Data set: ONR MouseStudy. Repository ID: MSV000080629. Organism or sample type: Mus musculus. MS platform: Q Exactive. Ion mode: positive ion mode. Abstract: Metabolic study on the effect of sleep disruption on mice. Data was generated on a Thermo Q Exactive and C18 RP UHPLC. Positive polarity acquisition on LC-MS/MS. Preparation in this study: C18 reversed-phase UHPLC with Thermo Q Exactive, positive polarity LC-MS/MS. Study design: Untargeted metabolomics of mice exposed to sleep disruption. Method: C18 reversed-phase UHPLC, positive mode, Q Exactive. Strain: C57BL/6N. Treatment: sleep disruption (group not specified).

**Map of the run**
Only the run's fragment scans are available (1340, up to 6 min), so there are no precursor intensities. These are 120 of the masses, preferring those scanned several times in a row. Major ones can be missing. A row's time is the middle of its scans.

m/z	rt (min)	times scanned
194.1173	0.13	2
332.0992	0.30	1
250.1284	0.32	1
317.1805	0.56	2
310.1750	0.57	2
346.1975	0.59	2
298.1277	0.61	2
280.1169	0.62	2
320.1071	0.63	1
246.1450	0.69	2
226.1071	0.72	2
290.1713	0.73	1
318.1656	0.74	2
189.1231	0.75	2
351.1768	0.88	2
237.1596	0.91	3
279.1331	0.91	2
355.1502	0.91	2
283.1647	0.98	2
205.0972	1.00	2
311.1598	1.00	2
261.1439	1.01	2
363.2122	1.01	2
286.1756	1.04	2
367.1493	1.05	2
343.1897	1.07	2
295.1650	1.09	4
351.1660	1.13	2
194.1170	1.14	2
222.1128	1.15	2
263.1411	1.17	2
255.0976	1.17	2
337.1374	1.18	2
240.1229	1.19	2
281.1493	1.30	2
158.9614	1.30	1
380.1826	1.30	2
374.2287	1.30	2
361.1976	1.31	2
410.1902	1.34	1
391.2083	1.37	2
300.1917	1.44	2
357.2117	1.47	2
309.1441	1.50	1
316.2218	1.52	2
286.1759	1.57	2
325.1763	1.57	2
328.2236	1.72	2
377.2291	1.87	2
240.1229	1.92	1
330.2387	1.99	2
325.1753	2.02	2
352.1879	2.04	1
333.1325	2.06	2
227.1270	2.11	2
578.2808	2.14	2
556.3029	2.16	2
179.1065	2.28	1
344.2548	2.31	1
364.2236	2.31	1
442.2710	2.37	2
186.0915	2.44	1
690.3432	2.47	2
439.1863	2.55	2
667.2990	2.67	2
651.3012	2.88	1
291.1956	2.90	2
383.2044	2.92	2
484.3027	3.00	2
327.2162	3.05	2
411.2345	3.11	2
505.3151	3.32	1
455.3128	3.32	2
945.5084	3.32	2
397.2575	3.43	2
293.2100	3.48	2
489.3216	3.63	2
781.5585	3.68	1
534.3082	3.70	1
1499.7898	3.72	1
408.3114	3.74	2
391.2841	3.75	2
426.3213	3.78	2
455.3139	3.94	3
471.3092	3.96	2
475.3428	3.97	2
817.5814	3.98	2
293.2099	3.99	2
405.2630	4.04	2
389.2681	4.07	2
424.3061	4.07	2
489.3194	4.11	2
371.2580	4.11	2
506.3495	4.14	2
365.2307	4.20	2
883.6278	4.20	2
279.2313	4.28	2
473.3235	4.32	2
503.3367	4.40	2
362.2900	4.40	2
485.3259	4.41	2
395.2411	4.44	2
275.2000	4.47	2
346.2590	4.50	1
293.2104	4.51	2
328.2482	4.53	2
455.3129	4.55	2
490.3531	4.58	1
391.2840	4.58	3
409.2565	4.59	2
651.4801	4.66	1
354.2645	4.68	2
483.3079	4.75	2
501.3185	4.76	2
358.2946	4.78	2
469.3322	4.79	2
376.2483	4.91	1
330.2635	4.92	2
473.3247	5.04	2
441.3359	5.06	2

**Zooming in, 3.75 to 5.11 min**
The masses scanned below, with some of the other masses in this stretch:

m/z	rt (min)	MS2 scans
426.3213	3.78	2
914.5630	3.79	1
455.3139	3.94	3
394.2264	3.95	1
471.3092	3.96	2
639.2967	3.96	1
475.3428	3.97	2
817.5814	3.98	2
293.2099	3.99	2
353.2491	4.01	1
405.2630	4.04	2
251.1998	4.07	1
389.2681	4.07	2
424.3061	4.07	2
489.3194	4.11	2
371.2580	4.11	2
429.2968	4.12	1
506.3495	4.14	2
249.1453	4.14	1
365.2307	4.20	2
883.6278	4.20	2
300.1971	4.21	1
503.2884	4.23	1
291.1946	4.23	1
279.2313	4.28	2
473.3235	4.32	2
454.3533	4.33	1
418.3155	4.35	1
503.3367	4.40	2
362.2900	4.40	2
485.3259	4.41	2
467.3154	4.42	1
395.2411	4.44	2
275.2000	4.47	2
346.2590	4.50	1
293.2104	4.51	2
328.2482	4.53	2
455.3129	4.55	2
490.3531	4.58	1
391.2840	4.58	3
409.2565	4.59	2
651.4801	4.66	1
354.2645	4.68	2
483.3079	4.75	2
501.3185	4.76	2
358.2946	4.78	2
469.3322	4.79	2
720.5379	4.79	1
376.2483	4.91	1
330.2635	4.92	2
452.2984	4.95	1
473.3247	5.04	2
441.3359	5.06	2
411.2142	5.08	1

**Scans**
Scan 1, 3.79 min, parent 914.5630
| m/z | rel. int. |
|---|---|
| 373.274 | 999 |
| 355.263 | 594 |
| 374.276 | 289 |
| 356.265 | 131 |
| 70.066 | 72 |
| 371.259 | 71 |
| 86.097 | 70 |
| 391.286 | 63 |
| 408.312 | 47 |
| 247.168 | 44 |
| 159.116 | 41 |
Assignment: Small ions: 86.097 C5H12N+, 70.066 C4H8N+. No confident formula. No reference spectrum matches.

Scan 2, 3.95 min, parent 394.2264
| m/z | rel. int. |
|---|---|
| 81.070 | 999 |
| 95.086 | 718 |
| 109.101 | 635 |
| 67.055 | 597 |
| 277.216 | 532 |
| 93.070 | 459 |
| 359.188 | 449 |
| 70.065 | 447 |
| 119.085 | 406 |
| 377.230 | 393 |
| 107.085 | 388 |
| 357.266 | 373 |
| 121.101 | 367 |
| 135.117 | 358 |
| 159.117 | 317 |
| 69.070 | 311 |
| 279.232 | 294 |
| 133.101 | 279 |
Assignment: The ion is C18H36NO6S+.
Annotated peaks: 67.055 C5H7+; 69.070 C5H9+; 81.070 C6H9+; 93.070 C7H9+; 95.086 C7H11+; 107.085 C8H11+; 109.101 C8H13+; 119.085 C9H11+; 135.117 C10H15+; 159.117 C12H15+; 359.188 C18H31O5S+ (H2O + NH3 lost)

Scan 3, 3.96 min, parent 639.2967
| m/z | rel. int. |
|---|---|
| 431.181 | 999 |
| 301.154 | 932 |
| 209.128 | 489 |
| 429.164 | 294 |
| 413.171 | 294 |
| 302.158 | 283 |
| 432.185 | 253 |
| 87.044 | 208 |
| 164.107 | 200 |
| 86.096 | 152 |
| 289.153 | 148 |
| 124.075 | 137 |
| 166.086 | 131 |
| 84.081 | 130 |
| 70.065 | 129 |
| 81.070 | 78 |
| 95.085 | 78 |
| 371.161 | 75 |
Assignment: Small ions: 95.085 C7H11+, 87.044 C4H7O2+, 86.096 C5H12N+, 84.081 C5H10N+, 81.070 C6H9+, 70.065 C4H8N+. Commonly read as 86.096 (leucine or isoleucine immonium), though other structures fit. No confident formula. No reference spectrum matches.

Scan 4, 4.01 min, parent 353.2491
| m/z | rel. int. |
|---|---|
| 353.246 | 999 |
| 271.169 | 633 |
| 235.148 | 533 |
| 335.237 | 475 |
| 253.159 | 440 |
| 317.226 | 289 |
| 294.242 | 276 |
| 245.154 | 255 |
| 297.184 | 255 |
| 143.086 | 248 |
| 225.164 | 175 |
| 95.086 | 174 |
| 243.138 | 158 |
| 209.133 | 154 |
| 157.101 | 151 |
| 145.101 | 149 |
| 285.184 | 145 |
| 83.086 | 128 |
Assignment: Ion formula probably C24H33O2+.
Annotated peaks: 83.086 C6H11+; 95.086 C7H11+; 143.086 C11H11+; 145.101 C11H13+; 157.101 C12H13+; 209.133 C16H17+; 225.164 C17H21+; 235.148 C18H19+; 243.138 C16H19O2+; 245.154 C16H21O2+; 253.159 C18H21O+; 271.169 C18H23O2+ (C6H10 lost); 285.184 C19H25O2+ (C5H8 lost); 297.184 C20H25O2+ (C4H8 lost); 317.226 C24H29+ (2 H2O lost); 335.237 C24H31O+ (H2O lost); 353.246 C24H33O2+ precursor

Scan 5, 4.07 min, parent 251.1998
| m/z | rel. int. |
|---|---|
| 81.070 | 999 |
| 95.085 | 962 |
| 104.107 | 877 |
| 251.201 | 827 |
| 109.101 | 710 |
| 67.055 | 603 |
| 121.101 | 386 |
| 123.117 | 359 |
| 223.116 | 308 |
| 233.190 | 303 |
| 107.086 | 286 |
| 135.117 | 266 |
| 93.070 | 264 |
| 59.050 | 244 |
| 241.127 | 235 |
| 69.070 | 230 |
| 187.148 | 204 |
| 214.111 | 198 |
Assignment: The ion is C16H27O2+.
Annotated peaks: 59.050 C3H7O+; 67.055 C5H7+; 69.070 C5H9+; 81.070 C6H9+; 93.070 C7H9+; 95.085 C7H11+; 107.086 C8H11+; 109.101 C8H13+; 123.117 C9H15+; 135.117 C10H15+; 187.148 C14H19+; 233.190 C16H25O+ (H2O lost); 251.201 C16H27O2+ precursor

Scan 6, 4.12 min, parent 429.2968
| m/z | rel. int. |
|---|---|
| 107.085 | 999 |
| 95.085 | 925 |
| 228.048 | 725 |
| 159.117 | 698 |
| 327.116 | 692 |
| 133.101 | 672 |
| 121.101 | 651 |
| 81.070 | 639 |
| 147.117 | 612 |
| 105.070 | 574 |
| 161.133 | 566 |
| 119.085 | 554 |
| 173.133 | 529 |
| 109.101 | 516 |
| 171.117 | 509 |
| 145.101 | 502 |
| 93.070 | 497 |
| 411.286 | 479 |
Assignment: The ion is C27H41O4+.
Annotated peaks: 81.070 C6H9+; 93.070 C7H9+; 95.085 C7H11+; 105.070 C8H9+; 107.085 C8H11+; 109.101 C8H13+; 119.085 C9H11+; 145.101 C11H13+; 147.117 C11H15+; 159.117 C12H15+; 161.133 C12H17+; 171.117 C13H15+; 173.133 C13H17+

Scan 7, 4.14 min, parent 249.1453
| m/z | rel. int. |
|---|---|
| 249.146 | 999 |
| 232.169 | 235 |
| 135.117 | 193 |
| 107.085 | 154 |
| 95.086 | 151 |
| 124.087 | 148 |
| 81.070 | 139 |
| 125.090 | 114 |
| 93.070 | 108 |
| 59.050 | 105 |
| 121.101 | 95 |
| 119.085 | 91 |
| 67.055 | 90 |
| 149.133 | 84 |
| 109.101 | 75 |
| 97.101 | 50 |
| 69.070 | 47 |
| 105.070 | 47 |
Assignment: C13H22NaO3+; most likely C13H22O3 as [M+Na]+. No structure assigned. Another ion of the same compound would help confirm this.
Annotated peaks: 59.050 C3H7O+; 67.055 C5H7+; 69.070 C5H9+; 81.070 C6H9+; 93.070 C7H9+; 95.086 C7H11+; 97.101 C7H13+; 105.070 C8H9+; 107.085 C8H11+; 109.101 C8H13+; 119.085 C9H11+; 135.117 C10H15+; 149.133 C11H17+; 249.146 C13H22NaO3+ precursor

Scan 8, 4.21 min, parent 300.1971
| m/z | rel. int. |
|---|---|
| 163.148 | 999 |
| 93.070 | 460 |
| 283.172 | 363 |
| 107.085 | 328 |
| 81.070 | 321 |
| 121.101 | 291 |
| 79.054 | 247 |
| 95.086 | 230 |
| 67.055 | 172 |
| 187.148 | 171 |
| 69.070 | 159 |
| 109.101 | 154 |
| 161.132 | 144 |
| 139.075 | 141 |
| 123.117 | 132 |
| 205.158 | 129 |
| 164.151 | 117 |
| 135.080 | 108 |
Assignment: The ion is C16H30NO2S+.
Annotated peaks: 67.055 C5H7+; 69.070 C5H9+; 79.054 C6H7+; 81.070 C6H9+; 93.070 C7H9+; 95.086 C7H11+; 107.085 C8H11+; 109.101 C8H13+; 123.117 C9H15+; 135.080 C9H11O+; 139.075 C8H11O2+; 161.132 C12H17+; 163.148 C12H19+; 187.148 C14H19+; 205.158 C14H21O+; 283.172 C16H27O2S+ (NH3 lost)

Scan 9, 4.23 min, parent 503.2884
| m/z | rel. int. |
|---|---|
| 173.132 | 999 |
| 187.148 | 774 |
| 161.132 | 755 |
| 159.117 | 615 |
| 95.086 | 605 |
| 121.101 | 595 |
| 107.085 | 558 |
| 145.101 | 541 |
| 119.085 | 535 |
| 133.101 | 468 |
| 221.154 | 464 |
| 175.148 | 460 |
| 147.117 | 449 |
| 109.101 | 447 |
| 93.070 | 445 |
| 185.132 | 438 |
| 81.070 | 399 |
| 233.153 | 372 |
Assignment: Small ions: 173.132 C13H17+, 161.132 C12H17+, 159.117 C12H15+, 147.117 C11H15+, 145.101 C11H13+, 119.085 C9H11+, 109.101 C8H13+, 107.085 C8H11+, 95.086 C7H11+, 93.070 C7H9+, 81.070 C6H9+. No confident formula. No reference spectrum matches.

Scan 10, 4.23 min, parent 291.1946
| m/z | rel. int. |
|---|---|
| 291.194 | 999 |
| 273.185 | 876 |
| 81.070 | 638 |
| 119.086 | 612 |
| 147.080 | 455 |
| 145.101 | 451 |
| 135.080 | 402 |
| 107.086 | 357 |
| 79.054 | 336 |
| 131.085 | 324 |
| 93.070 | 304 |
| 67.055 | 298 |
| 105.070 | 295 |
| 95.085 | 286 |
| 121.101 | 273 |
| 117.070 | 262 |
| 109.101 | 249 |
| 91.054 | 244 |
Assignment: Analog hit: FA 18:3;O2 | [M+H-H2O]+ | delta -2.0157 | -H2. Ion formula C18H27O3+. The scaffold is a hypothesis.
Annotated peaks: 67.055 C5H7+; 79.054 C6H7+; 81.070 C6H9+; 91.054 C7H7+; 93.070 C7H9+; 95.085 C7H11+; 105.070 C8H9+; 107.086 C8H11+; 109.101 C8H13+; 117.070 C9H9+; 119.086 C9H11+; 131.085 C10H11+; 135.080 C9H11O+; 145.101 C11H13+; 147.080 C10H11O+; 273.185 C18H25O2+ (H2O lost); 291.194 C18H27O3+ precursor

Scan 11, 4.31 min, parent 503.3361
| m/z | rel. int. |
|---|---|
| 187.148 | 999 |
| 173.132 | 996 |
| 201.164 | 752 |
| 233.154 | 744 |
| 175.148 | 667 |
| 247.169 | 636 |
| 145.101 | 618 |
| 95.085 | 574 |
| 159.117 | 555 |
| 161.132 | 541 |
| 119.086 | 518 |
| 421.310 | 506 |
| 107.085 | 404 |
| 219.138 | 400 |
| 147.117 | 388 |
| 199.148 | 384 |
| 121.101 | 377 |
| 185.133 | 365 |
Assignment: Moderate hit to ilexgeninA, CC1CCC2(C(=O)O)CCC3(C)C(=CCC4C5(C)CCC(O)C(C)(C(=O)O)C5CCC43C)C2C1(C)O; C30H46O6 as [M+H]+. The formula is firmer than the structure. Compound class: Lipids and lipid-like molecules > Prenol lipids.
Annotated peaks: 95.085 C7H11+; 107.085 C8H11+; 119.086 C9H11+; 145.101 C11H13+; 147.117 C11H15+; 159.117 C12H15+; 161.132 C12H17+; 173.132 C13H17+; 175.148 C13H19+; 185.133 C14H17+; 187.148 C14H19+; 199.148 C15H19+; 201.164 C15H21+; 219.138 C14H19O2+; 247.169 C16H23O2+; 421.310 C29H41O2+

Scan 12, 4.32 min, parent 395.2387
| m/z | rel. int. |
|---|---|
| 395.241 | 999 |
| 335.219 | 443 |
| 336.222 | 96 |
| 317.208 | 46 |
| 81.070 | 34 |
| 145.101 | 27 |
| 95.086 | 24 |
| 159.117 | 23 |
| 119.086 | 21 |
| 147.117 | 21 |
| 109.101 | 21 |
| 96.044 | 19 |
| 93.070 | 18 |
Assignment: C20H36NaO6+; most likely C20H36O6 as [M+Na]+. No structure assigned.
Annotated peaks: 81.070 C6H9+; 93.070 C7H9+; 95.086 C7H11+; 109.101 C8H13+; 119.086 C9H11+; 145.101 C11H13+; 147.117 C11H15+; 159.117 C12H15+; 317.208 C18H30NaO3+ (C2H6O3 lost); 335.219 C18H32NaO4+ (C2H4O2 lost); 395.241 C20H36NaO6+ precursor

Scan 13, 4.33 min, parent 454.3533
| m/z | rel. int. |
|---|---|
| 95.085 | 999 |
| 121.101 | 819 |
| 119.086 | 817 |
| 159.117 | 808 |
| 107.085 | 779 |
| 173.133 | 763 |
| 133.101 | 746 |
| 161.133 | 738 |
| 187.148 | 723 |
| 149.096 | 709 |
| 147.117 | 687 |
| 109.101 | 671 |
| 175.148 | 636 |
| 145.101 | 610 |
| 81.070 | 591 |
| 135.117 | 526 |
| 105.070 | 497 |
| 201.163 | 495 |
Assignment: C26H48NO5+; most likely C26H44O5 as [M+NH4]+. No structure assigned.
Annotated peaks: 81.070 C6H9+; 95.085 C7H11+; 105.070 C8H9+; 107.085 C8H11+; 109.101 C8H13+; 119.086 C9H11+; 135.117 C10H15+; 145.101 C11H13+; 147.117 C11H15+; 149.096 C10H13O+; 159.117 C12H15+; 161.133 C12H17+; 173.133 C13H17+; 175.148 C13H19+; 187.148 C14H19+; 201.163 C15H21+

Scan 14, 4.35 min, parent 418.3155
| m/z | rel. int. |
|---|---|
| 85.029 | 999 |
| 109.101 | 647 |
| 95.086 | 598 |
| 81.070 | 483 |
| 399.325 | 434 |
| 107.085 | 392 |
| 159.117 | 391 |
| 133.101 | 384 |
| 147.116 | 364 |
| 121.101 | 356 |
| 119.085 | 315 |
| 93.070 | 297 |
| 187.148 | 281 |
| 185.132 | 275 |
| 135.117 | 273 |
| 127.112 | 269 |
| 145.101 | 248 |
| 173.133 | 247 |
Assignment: [M+H]+ of CAR 15:0;O2, C22H43NO6 (rule-based lipid annotation).
Annotated peaks: 81.070 C6H9+; 85.029 C4H5O2+; 93.070 C7H9+; 95.086 C7H11+; 107.085 C8H11+; 109.101 C8H13+; 119.085 C9H11+; 127.112 C8H15O+; 135.117 C10H15+; 145.101 C11H13+; 147.116 C11H15+; 159.117 C12H15+; 173.133 C13H17+; 185.132 C14H17+; 187.148 C14H19+

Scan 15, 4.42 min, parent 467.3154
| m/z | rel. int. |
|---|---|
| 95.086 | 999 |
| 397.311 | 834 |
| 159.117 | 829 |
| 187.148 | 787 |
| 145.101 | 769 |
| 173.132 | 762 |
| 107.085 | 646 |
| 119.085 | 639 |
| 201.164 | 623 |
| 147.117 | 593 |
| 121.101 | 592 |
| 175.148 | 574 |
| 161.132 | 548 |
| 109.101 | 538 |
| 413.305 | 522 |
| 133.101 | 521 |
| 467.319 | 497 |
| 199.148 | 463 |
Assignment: Elutes with scan 11, and the two masses fit one molecule, C30H46O6, as [M+H]+ there and [M+H-2H2O]+ here. That would make the ion C30H43O4+.
Annotated peaks: 95.086 C7H11+; 107.085 C8H11+; 109.101 C8H13+; 119.085 C9H11+; 145.101 C11H13+; 147.117 C11H15+; 159.117 C12H15+; 161.132 C12H17+; 173.132 C13H17+; 175.148 C13H19+; 187.148 C14H19+; 199.148 C15H19+; 201.164 C15H21+; 467.319 C30H43O4+ precursor

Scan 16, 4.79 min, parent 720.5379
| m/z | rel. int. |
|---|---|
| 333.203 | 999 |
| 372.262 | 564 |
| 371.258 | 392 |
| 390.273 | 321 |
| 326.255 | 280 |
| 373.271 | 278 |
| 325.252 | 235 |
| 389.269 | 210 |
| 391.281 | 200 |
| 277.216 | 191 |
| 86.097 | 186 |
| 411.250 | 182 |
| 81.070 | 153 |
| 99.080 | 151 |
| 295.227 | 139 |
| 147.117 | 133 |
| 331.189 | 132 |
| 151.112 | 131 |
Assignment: Small ions: 147.117 C11H15+, 86.097 C5H12N+, 81.070 C6H9+. Commonly read as 86.097 (leucine or isoleucine immonium), though other structures fit. No confident formula. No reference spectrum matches.

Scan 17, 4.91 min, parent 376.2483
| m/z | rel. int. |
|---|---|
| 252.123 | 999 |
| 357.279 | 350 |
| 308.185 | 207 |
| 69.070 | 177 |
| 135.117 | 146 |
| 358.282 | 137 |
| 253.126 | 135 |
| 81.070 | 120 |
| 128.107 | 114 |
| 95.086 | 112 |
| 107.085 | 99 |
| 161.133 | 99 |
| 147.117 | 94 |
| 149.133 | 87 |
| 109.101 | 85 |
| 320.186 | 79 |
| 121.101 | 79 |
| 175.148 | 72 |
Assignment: Precursor loses C5H8 to 308.185. Small ions: 161.133 C12H17+, 149.133 C11H17+, 147.117 C11H15+, 135.117 C10H15+, 128.107 C7H14NO+, 109.101 C8H13+, 107.085 C8H11+, 95.086 C7H11+, 81.070 C6H9+, 69.070 C5H9+. No confident formula. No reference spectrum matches.

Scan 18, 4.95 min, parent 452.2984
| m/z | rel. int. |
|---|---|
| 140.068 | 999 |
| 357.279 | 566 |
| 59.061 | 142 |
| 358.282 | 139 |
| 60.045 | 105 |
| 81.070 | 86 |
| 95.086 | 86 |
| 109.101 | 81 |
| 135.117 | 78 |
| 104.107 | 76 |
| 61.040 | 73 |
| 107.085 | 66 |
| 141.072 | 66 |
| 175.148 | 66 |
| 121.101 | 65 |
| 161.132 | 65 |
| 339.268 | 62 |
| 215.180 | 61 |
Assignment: Small ions: 161.132 C12H17+, 135.117 C10H15+, 109.101 C8H13+, 107.085 C8H11+, 104.107 C5H14NO+, 95.086 C7H11+, 81.070 C6H9+, 60.045 C2H6NO+, 59.061 C2H7N2+. No confident formula. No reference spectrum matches.

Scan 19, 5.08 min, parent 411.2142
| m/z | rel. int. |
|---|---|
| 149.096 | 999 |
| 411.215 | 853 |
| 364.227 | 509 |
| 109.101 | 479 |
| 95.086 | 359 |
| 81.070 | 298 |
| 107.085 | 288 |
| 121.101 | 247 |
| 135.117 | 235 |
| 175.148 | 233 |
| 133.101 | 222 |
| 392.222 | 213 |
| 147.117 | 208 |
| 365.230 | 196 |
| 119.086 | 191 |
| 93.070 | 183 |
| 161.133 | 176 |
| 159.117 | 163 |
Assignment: C23H32NaO5+; most likely C23H32O5 as [M+Na]+. No structure assigned.
Annotated peaks: 81.070 C6H9+; 93.070 C7H9+; 95.086 C7H11+; 107.085 C8H11+; 109.101 C8H13+; 119.086 C9H11+; 135.117 C10H15+; 147.117 C11H15+; 149.096 C10H13O+; 159.117 C12H15+; 161.133 C12H17+; 175.148 C13H19+; 411.215 C23H32NaO5+ precursor

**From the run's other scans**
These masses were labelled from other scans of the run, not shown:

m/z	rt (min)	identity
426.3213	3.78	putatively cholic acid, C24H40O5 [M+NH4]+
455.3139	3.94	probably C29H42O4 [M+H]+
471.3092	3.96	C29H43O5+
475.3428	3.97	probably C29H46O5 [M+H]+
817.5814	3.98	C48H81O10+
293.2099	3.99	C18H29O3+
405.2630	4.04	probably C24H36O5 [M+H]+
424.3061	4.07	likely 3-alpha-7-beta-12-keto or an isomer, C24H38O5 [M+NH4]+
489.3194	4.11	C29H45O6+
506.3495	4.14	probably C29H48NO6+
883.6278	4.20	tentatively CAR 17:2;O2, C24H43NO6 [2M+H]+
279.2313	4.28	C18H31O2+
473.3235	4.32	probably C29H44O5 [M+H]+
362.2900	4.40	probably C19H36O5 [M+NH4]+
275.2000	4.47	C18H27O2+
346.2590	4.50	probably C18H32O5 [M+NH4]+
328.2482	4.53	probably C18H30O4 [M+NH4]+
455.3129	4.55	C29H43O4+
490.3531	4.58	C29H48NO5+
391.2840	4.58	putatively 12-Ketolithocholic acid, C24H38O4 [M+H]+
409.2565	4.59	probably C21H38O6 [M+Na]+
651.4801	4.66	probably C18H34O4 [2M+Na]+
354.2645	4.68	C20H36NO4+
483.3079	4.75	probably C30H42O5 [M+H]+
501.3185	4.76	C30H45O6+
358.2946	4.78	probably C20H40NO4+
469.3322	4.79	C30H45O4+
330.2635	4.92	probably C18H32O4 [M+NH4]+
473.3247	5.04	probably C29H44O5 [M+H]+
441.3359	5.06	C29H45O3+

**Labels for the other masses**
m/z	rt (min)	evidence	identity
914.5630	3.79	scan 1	not assigned
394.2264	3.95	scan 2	C18H36NO6S+
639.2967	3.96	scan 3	not assigned
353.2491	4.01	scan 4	tentatively C24H33O2+
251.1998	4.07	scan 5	C16H27O2+
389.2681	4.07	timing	probably [M+H-H2O]+ of the molecule that gives 424.3061 (likely 3-alpha-7-beta-12-keto or an isomer)
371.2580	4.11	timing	probably [M+H-2H2O]+ of the molecule that gives 424.3061 (likely 3-alpha-7-beta-12-keto or an isomer)
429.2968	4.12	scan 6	C27H41O4+
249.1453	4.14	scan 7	probably C13H22O3 [M+Na]+
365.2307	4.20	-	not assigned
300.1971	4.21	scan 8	C16H30NO2S+
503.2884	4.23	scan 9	not assigned
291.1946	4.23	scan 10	C18H27O3+
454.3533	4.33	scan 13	probably C26H44O5 [M+NH4]+
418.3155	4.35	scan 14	CAR 15:0;O2, C22H43NO6 [M+H]+
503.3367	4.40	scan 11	tentatively ilexgeninA or an isomer, C30H46O6 [M+H]+
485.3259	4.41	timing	probably [M+H-H2O]+ of the molecule that gives 503.3367 (tentatively ilexgeninA or an isomer)
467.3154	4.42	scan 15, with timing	probably [M+H-2H2O]+ of the molecule that gives 503.3367 (tentatively ilexgeninA or an isomer)
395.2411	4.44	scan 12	probably C20H36O6 [M+Na]+
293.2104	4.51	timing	probably [M+H-2H2O]+ of the molecule that gives 346.2590 (C18H32O5)
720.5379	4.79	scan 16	not assigned
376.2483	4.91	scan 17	not assigned
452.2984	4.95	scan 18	not assigned
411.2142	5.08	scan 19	probably C23H32O5 [M+Na]+

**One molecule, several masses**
- At 4.07 min, 3 masses probably come from one molecule, likely 3-alpha-7-beta-12-keto or an isomer (C24H38O5): 424.3061 [M+NH4]+, 389.2681 [M+H-H2O]+ and 371.2580 [M+H-2H2O]+.
- At 4.40 min, 3 masses probably come from one molecule, tentatively ilexgeninA or an isomer (C30H46O6): 503.3367 [M+H]+, 485.3259 [M+H-H2O]+ and 467.3154 [M+H-2H2O]+.
- At 4.50 min, 2 masses probably come from one molecule, C18H32O5: 346.2590 [M+NH4]+ and 293.2104 [M+H-2H2O]+.